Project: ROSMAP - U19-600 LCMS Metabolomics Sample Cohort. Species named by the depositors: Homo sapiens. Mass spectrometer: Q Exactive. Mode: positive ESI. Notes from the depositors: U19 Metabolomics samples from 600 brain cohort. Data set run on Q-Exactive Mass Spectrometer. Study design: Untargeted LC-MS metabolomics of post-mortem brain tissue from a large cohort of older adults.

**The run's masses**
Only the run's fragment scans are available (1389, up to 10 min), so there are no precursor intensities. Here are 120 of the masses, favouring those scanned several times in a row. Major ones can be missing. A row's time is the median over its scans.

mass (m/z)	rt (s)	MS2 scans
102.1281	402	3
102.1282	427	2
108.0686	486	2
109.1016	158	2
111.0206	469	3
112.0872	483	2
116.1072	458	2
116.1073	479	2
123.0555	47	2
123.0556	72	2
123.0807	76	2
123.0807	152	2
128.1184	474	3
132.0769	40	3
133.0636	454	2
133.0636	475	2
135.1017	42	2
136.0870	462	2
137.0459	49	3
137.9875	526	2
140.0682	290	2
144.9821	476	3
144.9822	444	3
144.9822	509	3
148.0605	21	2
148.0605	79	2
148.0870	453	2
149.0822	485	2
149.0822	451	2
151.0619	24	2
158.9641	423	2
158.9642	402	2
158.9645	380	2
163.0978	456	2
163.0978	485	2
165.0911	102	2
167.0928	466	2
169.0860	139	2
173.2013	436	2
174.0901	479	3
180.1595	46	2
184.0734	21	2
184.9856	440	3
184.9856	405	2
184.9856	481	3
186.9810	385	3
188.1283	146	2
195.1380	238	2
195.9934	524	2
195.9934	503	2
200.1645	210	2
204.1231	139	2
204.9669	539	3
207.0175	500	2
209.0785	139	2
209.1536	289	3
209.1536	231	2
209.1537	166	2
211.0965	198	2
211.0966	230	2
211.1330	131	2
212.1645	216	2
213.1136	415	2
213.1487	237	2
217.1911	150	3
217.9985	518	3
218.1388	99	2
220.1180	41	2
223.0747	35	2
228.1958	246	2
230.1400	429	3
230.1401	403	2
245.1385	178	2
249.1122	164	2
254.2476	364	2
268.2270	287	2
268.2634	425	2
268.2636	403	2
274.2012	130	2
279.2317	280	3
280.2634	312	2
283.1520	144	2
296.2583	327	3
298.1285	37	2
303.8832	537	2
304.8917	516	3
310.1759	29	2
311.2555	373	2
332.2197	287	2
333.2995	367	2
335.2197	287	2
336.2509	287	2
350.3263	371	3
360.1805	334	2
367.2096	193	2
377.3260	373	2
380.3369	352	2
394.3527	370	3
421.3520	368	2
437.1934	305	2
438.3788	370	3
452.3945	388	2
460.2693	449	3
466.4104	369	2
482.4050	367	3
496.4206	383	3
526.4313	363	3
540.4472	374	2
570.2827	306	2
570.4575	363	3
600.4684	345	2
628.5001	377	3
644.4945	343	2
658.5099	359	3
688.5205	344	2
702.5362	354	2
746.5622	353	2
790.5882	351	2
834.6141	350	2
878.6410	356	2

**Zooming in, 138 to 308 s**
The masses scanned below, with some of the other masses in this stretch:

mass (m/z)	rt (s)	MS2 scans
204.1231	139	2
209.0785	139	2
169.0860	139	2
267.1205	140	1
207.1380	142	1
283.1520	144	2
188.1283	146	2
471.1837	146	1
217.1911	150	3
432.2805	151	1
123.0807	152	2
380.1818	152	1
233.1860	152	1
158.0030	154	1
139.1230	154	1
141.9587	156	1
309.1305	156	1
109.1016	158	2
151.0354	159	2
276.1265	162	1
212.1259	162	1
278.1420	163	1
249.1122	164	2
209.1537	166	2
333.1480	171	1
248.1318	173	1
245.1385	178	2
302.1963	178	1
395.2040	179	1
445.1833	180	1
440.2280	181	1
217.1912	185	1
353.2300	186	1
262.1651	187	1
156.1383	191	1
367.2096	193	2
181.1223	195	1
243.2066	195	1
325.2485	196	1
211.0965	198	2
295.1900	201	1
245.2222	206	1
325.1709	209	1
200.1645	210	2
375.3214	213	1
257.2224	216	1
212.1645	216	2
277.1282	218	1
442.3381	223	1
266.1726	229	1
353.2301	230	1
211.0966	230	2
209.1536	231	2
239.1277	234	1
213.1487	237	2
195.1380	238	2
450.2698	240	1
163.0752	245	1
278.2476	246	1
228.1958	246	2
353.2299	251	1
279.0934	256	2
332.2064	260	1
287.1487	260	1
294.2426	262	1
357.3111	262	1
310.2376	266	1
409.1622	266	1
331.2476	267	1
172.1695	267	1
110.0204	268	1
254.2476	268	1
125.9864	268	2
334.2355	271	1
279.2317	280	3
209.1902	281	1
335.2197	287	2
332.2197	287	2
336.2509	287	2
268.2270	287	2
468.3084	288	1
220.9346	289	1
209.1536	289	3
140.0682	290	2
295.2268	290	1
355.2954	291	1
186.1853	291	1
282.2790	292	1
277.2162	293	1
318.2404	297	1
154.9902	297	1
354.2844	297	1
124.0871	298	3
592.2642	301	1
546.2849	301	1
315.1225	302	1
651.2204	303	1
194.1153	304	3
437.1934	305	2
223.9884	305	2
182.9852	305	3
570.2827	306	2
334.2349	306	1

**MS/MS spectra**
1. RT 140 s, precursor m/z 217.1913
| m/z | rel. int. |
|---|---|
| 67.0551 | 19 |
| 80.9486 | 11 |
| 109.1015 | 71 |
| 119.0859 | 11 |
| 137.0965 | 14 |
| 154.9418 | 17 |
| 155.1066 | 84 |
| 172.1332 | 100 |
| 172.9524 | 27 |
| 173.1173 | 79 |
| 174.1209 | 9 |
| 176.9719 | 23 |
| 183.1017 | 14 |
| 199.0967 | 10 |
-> Tentative composition C11H25N2O2+. This ion alone may not settle the call. Much of the strong signal is not assigned to this ion.

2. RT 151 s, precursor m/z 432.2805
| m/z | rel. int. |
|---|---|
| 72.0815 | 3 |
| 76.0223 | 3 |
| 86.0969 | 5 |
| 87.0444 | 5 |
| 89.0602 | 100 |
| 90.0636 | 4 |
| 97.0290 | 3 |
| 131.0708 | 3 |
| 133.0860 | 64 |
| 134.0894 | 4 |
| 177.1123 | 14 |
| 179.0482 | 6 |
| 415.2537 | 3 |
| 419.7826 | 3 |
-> [M+NH4]+ of C18H38O10, probably Nonaethylene glycol, OCCOCCOCCOCCOCCOCCOCCOCCOCCO. Confidence 0.85.
Chance of each structure for C18H38O10 [M+NH4]+:
- Nonaethylene glycol, OCCOCCOCCOCCOCCOCCOCCOCCOCCO (85%)
- not listed (15%)
Assigned peaks:
- 87.0444 C4H7O2+
- 89.0602 C4H9O2+
- 133.0860 C6H13O3+
- 177.1123 C8H17O4+

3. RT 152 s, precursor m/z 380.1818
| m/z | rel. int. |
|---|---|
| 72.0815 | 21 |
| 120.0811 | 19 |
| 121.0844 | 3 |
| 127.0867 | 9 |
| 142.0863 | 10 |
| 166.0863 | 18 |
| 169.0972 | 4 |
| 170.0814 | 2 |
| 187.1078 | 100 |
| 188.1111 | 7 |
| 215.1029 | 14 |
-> Tentatively Asp-Val-Phe, CC(C)C(NC(=O)C(N)CC(=O)O)C(=O)NC(Cc1ccccc1)C(=O)O or a related isomer (C18H25N3O6, [M+H]+). Confidence 0.68.
Assigned peaks:
- 72.0815 C4H10N+
- 120.0811 C8H10N+
- 127.0867 C6H11N2O+
- 142.0863 C7H12NO2+
- 166.0863 C9H12NO2+
- 187.1078 C8H15N2O3+
- 215.1029 C9H15N2O4+

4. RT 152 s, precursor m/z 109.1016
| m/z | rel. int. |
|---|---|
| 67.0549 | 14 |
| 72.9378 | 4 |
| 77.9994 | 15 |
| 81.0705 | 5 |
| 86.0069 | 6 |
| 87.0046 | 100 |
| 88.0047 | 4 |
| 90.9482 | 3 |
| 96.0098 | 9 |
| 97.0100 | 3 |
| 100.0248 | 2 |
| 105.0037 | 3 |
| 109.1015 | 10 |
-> Ion formula C8H13+; adduct and structure open. This scan alone may not settle the call. Much of the strong signal is not assigned to this ion.

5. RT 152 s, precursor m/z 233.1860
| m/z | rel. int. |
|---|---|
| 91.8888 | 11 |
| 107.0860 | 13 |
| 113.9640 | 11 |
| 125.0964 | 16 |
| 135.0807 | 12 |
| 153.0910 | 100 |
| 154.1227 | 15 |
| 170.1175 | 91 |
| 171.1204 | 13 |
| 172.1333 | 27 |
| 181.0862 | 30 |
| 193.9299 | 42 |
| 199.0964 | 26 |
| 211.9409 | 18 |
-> Ion formula C11H25N2O3+; adduct and structure open. This ion alone may not settle the call. Much of the strong signal is not assigned to this ion.

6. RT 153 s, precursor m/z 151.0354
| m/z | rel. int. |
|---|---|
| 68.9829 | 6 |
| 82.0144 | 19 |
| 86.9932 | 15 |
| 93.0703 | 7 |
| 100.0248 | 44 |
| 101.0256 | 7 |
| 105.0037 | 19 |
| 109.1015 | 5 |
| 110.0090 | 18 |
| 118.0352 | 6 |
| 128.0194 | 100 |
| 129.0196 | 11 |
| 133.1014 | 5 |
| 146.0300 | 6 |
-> Probably not a sample metabolite as such: magnesium adduct ion, MgC5H7N2O2+. Confidence 0.79.

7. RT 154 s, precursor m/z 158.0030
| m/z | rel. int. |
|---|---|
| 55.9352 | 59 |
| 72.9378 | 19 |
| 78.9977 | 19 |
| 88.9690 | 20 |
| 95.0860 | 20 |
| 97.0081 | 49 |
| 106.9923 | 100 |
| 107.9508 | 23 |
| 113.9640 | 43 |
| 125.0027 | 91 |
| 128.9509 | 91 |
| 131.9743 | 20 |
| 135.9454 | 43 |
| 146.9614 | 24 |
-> Probably not a sample metabolite as such: iron adduct ion, FeC5H10O2+. This scan alone may not settle the call. Confidence 0.95.

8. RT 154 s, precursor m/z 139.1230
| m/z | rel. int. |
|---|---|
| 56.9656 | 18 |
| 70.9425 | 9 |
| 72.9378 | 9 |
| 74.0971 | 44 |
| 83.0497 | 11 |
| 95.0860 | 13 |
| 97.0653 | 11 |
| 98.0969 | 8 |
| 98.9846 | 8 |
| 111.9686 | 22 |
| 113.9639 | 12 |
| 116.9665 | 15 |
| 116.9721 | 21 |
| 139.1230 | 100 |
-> Tentative composition C8H15N2+. This spectrum alone may not be enough to confirm it.

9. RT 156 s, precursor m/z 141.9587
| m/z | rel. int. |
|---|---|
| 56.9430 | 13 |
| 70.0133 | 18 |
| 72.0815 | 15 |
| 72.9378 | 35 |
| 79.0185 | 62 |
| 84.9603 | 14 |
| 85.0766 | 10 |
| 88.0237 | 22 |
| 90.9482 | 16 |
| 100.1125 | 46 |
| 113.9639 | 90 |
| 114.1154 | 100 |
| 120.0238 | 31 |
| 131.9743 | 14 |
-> Probably not a sample metabolite as such: iron adduct ion, FeC3H4NO2+. This scan alone may not settle the call. Confidence 0.95.

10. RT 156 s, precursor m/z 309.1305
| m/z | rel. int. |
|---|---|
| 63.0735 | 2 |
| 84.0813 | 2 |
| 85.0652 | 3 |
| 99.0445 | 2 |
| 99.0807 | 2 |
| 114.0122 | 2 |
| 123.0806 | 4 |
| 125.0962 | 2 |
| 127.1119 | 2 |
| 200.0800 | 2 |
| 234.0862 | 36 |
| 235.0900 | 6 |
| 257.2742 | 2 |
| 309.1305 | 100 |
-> Ion C14H22NaO6+, likely [M+Na]+ of C14H22O6; structure open. Confidence 0.92. Class: Benzene and substituted derivatives. This scan alone may not settle the call.
Chance of each structure for C14H22O6 [M+Na]+:
- COc1cc(CCCO)cc(OC)c1OC(CO)CO (31%)
- not listed (69%)
Assigned peaks:
- 85.0652 C5H9O+
- 99.0445 C5H7O2+
- 99.0807 C6H11O+
- 123.0806 C8H11O+
- 125.0962 C8H13O+
- 127.1119 C8H15O+
- 234.0862 C11H15NaO4+•
- 309.1305 precursor

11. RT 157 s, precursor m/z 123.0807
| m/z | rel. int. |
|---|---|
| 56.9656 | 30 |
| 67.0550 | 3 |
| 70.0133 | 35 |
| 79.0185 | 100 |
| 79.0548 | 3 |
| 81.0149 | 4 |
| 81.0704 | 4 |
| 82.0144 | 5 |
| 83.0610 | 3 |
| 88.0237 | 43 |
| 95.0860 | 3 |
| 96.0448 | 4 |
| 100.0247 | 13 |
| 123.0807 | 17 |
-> Ion C8H11O+, likely [M+H]+ of C8H10O; structure open.

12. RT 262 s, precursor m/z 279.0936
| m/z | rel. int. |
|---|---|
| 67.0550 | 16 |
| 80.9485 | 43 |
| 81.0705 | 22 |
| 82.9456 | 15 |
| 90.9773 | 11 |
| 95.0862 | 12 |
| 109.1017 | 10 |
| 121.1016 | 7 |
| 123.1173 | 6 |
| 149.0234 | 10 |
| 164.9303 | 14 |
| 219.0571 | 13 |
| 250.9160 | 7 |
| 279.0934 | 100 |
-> Tentative composition C18H16OP+.

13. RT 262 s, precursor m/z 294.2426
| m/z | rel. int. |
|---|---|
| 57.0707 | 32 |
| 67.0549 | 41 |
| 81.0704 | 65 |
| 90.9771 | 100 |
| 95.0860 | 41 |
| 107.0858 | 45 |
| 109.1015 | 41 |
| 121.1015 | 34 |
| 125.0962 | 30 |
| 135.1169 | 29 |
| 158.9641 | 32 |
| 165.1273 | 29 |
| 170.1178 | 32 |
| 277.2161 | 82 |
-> Tentative composition C18H32NO2+. Confidence 0.85.
Assigned peaks:
- 57.0707 C4H9+
- 67.0549 C5H7+
- 81.0704 C6H9+
- 95.0860 C7H11+
- 107.0858 C8H11+
- 109.1015 C8H13+
- 121.1015 C9H13+
- 125.0962 C8H13O+
- 135.1169 C10H15+
- 165.1273 C11H17O+
- 170.1178 C9H16NO2+
- 277.2161 C18H29O2+ (NH3 lost)

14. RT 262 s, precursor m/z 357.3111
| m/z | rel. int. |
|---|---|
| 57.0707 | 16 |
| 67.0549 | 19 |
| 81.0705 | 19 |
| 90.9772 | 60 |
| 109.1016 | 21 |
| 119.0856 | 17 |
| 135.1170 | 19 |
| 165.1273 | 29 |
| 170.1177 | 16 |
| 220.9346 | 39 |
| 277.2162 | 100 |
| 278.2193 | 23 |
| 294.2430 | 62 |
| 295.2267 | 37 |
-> Tentative composition C20H41N2O3+. This ion alone may not settle the call. Confidence 0.69.
Assigned peaks:
- 57.0707 C4H9+
- 67.0549 C5H7+
- 81.0705 C6H9+
- 109.1016 C8H13+
- 119.0856 C9H11+
- 135.1170 C10H15+
- 165.1273 C11H17O+
- 170.1177 C9H16NO2+
- 294.2430 C18H32NO2+

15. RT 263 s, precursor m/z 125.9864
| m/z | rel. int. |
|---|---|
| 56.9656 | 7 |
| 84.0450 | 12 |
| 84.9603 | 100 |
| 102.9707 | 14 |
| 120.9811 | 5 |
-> Probably not a sample metabolite as such: calcium adduct ion, CaC3H4NO2+. Confidence 0.65.

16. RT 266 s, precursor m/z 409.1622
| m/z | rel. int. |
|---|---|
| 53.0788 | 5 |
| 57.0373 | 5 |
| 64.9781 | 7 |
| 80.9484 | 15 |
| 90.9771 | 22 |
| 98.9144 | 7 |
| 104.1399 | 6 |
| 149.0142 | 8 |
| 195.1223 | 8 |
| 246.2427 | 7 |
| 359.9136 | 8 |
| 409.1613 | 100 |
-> Tentative composition C22H26NaO6+. This ion alone may not settle the call.

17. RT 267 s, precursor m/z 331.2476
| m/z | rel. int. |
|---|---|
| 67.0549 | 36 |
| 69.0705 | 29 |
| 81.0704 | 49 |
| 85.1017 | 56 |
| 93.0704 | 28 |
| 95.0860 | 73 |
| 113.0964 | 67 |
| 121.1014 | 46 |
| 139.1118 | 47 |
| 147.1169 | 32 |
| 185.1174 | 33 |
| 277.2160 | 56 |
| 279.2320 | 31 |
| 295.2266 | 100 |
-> Ion C18H35O5+, likely [M+H]+ of C18H34O5; structure open. Confidence 0.97.
Assigned peaks:
- 67.0549 C5H7+
- 69.0705 C5H9+
- 81.0704 C6H9+
- 85.1017 C6H13+
- 93.0704 C7H9+
- 95.0860 C7H11+
- 113.0964 C7H13O+
- 121.1014 C9H13+
- 139.1118 C9H15O+
- 147.1169 C11H15+
- 185.1174 C10H17O3+
- 277.2160 C18H29O2+ (3 H2O lost)

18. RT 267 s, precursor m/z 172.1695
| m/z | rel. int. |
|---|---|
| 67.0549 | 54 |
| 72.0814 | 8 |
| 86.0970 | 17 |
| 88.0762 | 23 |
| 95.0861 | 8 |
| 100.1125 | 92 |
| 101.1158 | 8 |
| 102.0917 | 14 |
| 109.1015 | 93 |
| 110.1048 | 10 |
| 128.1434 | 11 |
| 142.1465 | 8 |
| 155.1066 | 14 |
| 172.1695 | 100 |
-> Ion C10H22NO+, likely [M+H]+ of C10H21NO; structure open. Confidence 0.81.
Assigned peaks:
- 67.0549 C5H7+
- 72.0814 C4H10N+
- 86.0970 C5H12N+ (C5H10O lost)
- 88.0762 C4H10NO+ (C6H12 lost)
- 95.0861 C7H11+
- 100.1125 C6H14N+ (C4H8O lost)
- 102.0917 C5H12NO+ (C5H10 lost)
- 109.1015 C8H13+
- 128.1434 C8H18N+ (C2H4O lost)
- 172.1695 precursor

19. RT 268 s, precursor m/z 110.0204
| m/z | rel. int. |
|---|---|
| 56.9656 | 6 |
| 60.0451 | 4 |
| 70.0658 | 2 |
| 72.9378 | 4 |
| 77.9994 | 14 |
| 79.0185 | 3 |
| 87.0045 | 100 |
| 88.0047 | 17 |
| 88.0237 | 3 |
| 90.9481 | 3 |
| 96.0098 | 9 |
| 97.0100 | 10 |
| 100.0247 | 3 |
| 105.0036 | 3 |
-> Likely inorganic or metal-containing ion. This scan alone may not settle the call. Confidence 0.89.

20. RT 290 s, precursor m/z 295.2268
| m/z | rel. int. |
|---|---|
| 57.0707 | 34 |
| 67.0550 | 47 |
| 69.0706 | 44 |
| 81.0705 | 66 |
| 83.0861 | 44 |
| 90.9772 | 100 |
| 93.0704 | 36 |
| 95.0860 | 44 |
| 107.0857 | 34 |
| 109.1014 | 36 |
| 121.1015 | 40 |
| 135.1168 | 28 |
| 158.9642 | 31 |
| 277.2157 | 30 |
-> Ion C18H31O3+, likely [M+H]+ of C18H30O3; structure open. Confidence 0.84.
Assigned peaks:
- 57.0707 C4H9+
- 67.0550 C5H7+
- 69.0706 C5H9+
- 81.0705 C6H9+
- 83.0861 C6H11+
- 93.0704 C7H9+
- 95.0860 C7H11+
- 107.0857 C8H11+
- 109.1014 C8H13+
- 121.1015 C9H13+
- 135.1168 C10H15+

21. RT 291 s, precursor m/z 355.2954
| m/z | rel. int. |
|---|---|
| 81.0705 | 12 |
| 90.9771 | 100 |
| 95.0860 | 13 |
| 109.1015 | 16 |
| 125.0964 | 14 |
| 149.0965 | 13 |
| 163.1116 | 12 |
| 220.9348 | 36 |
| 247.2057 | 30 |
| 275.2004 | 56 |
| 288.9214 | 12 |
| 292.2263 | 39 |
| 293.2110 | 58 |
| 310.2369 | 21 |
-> Small ions: 149.0965 C10H13O+, 125.0964 C8H13O+, 109.1015 C8H13+, 95.0860 C7H11+, 81.0705 C6H9+. No formula scored well. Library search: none.

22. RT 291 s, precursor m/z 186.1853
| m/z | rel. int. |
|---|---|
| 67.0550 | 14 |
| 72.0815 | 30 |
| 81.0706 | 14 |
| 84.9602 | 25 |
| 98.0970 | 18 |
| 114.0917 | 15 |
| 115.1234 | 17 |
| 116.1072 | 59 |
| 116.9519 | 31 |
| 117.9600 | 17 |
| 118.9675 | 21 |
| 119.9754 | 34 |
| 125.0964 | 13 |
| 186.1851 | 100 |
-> Ion formula C11H24NO+; adduct and structure open.

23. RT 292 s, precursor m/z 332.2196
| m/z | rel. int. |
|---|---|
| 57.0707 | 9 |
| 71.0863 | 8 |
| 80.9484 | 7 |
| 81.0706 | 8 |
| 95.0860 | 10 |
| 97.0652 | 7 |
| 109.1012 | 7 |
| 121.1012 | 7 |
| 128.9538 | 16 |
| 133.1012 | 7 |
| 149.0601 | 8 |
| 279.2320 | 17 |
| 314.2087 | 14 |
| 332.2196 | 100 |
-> Tentative composition C18H31NNaO3+. Confidence 0.53.
Chance of each structure for C18H31NO3 [M+Na]+:
- CC(C)CN(CC(C)C)C(=O)C12CCC(C)(C(=O)O1)C2(C)C (22%)
- not listed (78%)
Assigned peaks:
- 57.0707 C4H9+
- 71.0863 C5H11+
- 81.0706 C6H9+
- 95.0860 C7H11+
- 97.0652 C6H9O+
- 109.1012 C8H13+
- 121.1012 C9H13+
- 133.1012 C10H13+
- 149.0601 C9H9O2+
- 279.2320 C18H31O2+ (NNaO lost)
- 332.2196 precursor

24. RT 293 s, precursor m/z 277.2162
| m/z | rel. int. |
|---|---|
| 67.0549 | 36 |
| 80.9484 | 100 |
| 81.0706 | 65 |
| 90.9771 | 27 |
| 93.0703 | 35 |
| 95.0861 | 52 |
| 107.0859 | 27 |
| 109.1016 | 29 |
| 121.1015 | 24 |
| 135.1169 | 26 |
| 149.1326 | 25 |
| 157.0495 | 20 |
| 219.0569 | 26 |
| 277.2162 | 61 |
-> Comes out with scan 20, and together they fit one molecule, C18H30O3, as [M+H]+ there and [M+H-H2O]+ here. The ion is then C18H29O2+.
Assigned peaks:
- 67.0549 C5H7+
- 81.0706 C6H9+
- 93.0703 C7H9+
- 95.0861 C7H11+
- 107.0859 C8H11+
- 109.1016 C8H13+
- 121.1015 C9H13+
- 135.1169 C10H15+
- 149.1326 C11H17+
- 277.2162 precursor

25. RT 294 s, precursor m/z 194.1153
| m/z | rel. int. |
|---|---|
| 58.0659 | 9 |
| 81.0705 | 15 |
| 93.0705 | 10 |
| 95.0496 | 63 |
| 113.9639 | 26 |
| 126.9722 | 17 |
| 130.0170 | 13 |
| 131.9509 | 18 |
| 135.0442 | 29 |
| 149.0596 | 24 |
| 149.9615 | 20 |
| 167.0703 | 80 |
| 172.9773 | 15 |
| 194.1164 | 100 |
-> Likely inorganic or metal-containing ion. This scan alone may not settle the call. Confidence 0.78.

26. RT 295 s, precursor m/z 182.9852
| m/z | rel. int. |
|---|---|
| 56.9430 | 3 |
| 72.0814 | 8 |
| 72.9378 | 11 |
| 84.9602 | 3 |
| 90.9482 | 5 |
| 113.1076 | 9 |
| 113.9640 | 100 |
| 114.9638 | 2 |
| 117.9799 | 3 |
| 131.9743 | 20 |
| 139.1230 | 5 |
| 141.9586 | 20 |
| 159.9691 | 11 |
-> Likely inorganic or metal-containing ion. Confidence 0.80.

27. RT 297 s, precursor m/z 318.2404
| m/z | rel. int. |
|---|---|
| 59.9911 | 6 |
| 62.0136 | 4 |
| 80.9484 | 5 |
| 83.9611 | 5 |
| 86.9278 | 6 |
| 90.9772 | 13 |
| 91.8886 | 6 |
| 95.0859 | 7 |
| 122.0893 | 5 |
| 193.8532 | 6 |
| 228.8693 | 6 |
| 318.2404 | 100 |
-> Tentative composition C18H33NNaO2+. This ion alone may not settle the call.

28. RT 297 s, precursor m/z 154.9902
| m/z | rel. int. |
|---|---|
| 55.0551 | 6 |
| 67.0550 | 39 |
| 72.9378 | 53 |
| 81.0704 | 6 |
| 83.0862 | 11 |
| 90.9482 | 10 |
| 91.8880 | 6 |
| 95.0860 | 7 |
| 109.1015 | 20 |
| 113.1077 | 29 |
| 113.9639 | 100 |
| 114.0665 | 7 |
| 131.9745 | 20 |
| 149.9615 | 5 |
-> Probably not a sample metabolite as such: iron adduct ion, FeC4H7N2O+. Confidence 0.94.

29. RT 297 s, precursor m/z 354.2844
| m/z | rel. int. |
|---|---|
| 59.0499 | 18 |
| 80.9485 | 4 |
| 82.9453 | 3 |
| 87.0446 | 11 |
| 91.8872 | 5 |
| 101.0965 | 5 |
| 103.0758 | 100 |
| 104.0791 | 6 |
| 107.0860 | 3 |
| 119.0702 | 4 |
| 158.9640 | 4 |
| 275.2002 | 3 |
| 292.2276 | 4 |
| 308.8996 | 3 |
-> Ion C17H40NO6+, likely [M+NH4]+ of C17H36O6; structure open. Confidence 0.82.
Chance of each structure for C17H36O6 [M+NH4]+:
- CCCCCCOCCOCCOCCOCCOCCOC (15%)
- not listed (85%)
Assigned peaks:
- 59.0499 C3H7O+
- 87.0446 C4H7O2+
- 101.0965 C6H13O+
- 103.0758 C5H11O2+
- 119.0702 C5H11O3+

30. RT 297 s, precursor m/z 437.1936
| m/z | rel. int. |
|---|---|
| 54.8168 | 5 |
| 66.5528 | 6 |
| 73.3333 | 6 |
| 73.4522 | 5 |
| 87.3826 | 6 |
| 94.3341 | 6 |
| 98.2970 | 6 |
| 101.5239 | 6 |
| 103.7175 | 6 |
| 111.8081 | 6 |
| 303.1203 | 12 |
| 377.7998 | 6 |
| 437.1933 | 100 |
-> Tentative composition C24H30NaO6+. This scan alone may not settle the call.

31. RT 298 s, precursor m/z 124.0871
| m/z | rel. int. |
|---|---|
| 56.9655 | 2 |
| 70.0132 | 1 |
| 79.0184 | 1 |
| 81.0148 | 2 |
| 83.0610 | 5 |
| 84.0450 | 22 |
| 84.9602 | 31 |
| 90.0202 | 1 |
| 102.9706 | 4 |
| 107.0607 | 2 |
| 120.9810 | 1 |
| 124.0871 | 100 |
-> Tentative composition C6H10N3+. This scan alone may not settle the call.

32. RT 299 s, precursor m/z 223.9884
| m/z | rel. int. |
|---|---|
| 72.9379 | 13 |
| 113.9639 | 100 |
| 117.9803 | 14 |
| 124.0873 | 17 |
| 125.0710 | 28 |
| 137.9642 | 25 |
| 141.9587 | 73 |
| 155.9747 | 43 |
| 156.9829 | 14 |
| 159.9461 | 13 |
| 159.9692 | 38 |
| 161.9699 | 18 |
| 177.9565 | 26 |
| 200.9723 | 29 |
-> Likely inorganic or metal-containing ion. Confidence 0.80.

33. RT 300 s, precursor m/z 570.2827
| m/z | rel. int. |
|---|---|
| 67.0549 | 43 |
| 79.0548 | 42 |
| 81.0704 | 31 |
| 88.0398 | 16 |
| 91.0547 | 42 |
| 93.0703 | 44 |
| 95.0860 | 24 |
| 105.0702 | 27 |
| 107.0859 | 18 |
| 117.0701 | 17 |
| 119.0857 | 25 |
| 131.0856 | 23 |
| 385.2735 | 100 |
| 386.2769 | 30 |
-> Ion formula C28H45NO9P+; adduct and structure open. Confidence 1.00.
Assigned peaks:
- 67.0549 C5H7+
- 79.0548 C6H7+
- 81.0704 C6H9+
- 88.0398 C3H6NO2+
- 91.0547 C7H7+
- 93.0703 C7H9+
- 95.0860 C7H11+
- 105.0702 C8H9+
- 107.0859 C8H11+
- 117.0701 C9H9+
- 119.0857 C9H11+
- 131.0856 C10H11+

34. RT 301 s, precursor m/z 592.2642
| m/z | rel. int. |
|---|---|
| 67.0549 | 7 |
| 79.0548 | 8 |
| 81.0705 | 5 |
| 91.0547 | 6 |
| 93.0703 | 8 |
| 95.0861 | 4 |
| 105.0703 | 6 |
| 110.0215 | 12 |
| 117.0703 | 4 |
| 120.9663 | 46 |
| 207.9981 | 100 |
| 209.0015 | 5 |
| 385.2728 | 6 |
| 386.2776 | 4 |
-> Tentatively the lipid LPS 22:6 (C28H44NO9P, [M+Na]+). Confidence 0.52.
Assigned peaks:
- 67.0549 C5H7+
- 79.0548 C6H7+
- 81.0705 C6H9+
- 91.0547 C7H7+
- 93.0703 C7H9+
- 105.0703 C8H9+
- 110.0215 C3H5NNaO2+
- 207.9981 C3H8NNaO6P+

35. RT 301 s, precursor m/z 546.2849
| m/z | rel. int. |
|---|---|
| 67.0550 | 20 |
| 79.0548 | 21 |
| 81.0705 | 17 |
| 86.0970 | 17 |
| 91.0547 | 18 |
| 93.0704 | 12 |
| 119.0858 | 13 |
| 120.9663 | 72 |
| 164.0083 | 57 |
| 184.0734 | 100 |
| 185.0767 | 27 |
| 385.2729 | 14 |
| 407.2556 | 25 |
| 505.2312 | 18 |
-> Tentatively the lipid LPS 20:4 (C26H44NO9P, [M+H]+). This scan alone may not settle the call. Confidence 0.63.
Assigned peaks:
- 67.0550 C5H7+
- 79.0548 C6H7+
- 81.0705 C6H9+
- 86.0970 C5H12N+
- 91.0547 C7H7+
- 93.0704 C7H9+
- 119.0858 C9H11+
- 184.0734 C5H15NO4P+

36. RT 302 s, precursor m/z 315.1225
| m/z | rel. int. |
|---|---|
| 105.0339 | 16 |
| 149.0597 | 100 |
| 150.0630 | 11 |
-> [M+H]+ of C18H18O5, probably Diethylene glycol dibenzoate, O=C(OCCOCCOC(=O)c1ccccc1)c1ccccc1. Confidence 0.84.
Chance of each structure for C18H18O5 [M+H]+:
- Diethylene glycol dibenzoate, O=C(OCCOCCOC(=O)c1ccccc1)c1ccccc1 (84%)
- not listed (16%)
Assigned peaks:
- 105.0339 C7H5O+ benzoyl
- 149.0597 C9H9O2+

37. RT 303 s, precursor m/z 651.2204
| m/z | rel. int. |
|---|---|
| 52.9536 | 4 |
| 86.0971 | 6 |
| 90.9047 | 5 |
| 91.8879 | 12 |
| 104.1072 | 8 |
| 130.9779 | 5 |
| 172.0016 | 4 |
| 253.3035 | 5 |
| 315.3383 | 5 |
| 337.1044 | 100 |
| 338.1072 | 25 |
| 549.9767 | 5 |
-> Elutes with scan 36, and the two masses fit one molecule, C18H18O5, as [M+H]+ there and [2M+Na]+ here. The ion is then C36H36NaO10+.

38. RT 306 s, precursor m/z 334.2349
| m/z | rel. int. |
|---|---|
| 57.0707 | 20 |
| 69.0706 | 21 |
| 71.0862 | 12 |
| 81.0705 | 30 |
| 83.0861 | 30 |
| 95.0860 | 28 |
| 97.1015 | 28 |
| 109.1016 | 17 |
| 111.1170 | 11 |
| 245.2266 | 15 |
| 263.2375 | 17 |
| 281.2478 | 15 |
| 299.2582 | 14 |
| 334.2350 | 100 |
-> Tentative composition C18H33NNaO3+. This ion alone may not settle the call. Confidence 0.87.
Assigned peaks:
- 57.0707 C4H9+
- 69.0706 C5H9+
- 71.0862 C5H11+
- 81.0705 C6H9+
- 83.0861 C6H11+
- 95.0860 C7H11+
- 97.1015 C7H13+
- 109.1016 C8H13+
- 111.1170 C8H15+
- 245.2266 C18H29+
- 263.2375 C18H31O+ (H2NNaO2 lost)
- 281.2478 C18H33O2+ (NNaO lost)
- 334.2350 precursor

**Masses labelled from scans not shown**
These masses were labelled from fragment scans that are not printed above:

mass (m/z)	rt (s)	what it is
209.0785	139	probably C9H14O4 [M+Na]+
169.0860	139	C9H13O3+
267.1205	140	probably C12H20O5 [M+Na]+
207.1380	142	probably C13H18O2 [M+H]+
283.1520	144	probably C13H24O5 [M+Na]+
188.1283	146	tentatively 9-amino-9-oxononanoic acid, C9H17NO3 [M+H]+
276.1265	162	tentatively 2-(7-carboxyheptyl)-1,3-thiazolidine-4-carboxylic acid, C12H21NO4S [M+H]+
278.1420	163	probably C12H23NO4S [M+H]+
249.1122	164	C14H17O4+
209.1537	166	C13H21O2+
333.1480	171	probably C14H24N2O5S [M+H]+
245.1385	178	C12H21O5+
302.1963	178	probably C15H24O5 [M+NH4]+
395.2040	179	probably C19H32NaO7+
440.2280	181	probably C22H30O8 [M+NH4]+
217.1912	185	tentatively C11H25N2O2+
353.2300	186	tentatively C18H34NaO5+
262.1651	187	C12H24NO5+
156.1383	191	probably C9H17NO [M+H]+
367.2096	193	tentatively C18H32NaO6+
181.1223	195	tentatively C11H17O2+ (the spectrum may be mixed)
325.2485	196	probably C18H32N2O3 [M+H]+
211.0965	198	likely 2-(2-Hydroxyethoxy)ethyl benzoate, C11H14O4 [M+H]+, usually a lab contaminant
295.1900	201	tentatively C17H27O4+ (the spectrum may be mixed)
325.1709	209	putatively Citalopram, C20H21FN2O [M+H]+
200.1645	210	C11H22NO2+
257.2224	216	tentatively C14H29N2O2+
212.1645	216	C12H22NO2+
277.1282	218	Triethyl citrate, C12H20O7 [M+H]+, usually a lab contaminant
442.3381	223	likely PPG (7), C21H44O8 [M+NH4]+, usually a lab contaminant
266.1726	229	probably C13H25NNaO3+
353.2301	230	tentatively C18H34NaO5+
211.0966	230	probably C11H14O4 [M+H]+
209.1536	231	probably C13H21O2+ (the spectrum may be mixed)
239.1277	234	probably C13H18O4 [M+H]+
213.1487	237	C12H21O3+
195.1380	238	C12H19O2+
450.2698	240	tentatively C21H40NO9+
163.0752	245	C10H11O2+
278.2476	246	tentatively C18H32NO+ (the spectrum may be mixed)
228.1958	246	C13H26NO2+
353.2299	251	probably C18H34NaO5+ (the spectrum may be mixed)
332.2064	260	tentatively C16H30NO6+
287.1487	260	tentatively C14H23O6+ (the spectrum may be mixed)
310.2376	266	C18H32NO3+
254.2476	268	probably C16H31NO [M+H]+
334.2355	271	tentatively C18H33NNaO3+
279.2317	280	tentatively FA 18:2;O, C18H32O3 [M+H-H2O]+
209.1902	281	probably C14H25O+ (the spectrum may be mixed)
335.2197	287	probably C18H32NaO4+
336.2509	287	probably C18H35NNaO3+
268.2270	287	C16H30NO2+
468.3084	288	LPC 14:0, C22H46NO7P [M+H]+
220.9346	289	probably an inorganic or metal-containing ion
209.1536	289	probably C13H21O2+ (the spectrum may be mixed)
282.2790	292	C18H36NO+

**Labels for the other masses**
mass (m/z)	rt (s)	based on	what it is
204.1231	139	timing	probably [M+NH4]+ of the molecule that gives 209.0785 (C9H14O4)
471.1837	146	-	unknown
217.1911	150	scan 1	tentatively C11H25N2O2+ (the spectrum may be mixed)
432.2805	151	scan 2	likely Nonaethylene glycol, C18H38O10 [M+NH4]+, usually a lab contaminant
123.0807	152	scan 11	probably C8H10O [M+H]+
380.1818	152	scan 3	tentatively Asp-Val-Phe or an isomer, C18H25N3O6 [M+H]+
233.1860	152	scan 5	probably C11H25N2O3+ (the spectrum may be mixed)
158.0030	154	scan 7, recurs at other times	probably an iron adduct ion (perhaps background, or a peak's tail)
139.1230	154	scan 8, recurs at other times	tentatively C8H15N2+ (perhaps background, or a peak's tail)
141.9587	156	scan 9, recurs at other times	probably an iron adduct ion (perhaps background, or a peak's tail)
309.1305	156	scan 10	probably C14H22O6 [M+Na]+
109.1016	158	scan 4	probably C8H13+ (the spectrum may be mixed)
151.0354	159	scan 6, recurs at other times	probably a magnesium adduct ion (perhaps background, or a peak's tail)
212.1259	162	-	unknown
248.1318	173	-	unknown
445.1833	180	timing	probably [M+Na]+ of the molecule that gives 440.2280 (C22H30O8)
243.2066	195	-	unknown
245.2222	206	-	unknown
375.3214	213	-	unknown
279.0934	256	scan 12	tentatively C18H16OP+
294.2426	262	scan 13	tentatively C18H32NO2+
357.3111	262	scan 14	tentatively C20H41N2O3+
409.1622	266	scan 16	tentatively C22H26NaO6+
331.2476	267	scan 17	probably C18H34O5 [M+H]+
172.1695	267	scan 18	probably C10H21NO [M+H]+
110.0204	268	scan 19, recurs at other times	probably an inorganic or metal-containing ion (perhaps background, or a peak's tail)
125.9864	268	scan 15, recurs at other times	probably a calcium adduct ion (perhaps background, or a peak's tail)
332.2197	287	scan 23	tentatively C18H31NNaO3+
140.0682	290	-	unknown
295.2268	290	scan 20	probably C18H30O3 [M+H]+
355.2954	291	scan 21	unknown
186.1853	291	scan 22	probably C11H24NO+
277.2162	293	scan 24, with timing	probably [M+H-H2O]+ of the molecule that gives 295.2268 (C18H30O3)
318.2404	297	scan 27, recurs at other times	tentatively C18H33NNaO2+ (perhaps background, or a peak's tail)
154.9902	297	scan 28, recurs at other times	probably an iron adduct ion (perhaps background, or a peak's tail)
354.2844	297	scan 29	probably C17H36O6 [M+NH4]+
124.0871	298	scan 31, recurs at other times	tentatively C6H10N3+ (perhaps background, or a peak's tail)
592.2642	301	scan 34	tentatively LPS 22:6, C28H44NO9P [M+Na]+
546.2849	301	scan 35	tentatively LPS 20:4, C26H44NO9P [M+H]+
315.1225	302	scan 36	likely Diethylene glycol dibenzoate, C18H18O5 [M+H]+, usually a lab contaminant
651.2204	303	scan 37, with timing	probably [2M+Na]+ of the molecule that gives 315.1225 (likely Diethylene glycol dibenzoate), usually a lab contaminant
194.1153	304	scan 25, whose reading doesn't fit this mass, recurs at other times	unknown (perhaps background, or a peak's tail)
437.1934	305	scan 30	tentatively C24H30NaO6+
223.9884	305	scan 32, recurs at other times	probably an inorganic or metal-containing ion (perhaps background, or a peak's tail)
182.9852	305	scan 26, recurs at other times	probably an inorganic or metal-containing ion (perhaps background, or a peak's tail)
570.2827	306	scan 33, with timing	probably [M+H]+ of the molecule that gives 592.2642 (tentatively LPS 22:6)
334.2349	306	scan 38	tentatively C18H33NNaO3+

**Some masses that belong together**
- At 139 s, 2 masses probably come from one molecule, C9H14O4: 209.0785 [M+Na]+ and 204.1231 [M+NH4]+.
- At 181 s, 2 masses probably come from one molecule, C22H30O8: 440.2280 [M+NH4]+ and 445.1833 [M+Na]+.
- At 290 s, 2 masses probably come from one molecule, C18H30O3: 295.2268 [M+H]+ and 277.2162 [M+H-H2O]+.
- At 301 s, 2 masses probably come from one molecule, tentatively LPS 22:6 (C28H44NO9P): 592.2642 [M+Na]+ and 570.2827 [M+H]+.
- At 302 s, 2 masses probably come from one molecule, likely Diethylene glycol dibenzoate (C18H18O5), usually a lab contaminant: 315.1225 [M+H]+ and 651.2204 [2M+Na]+.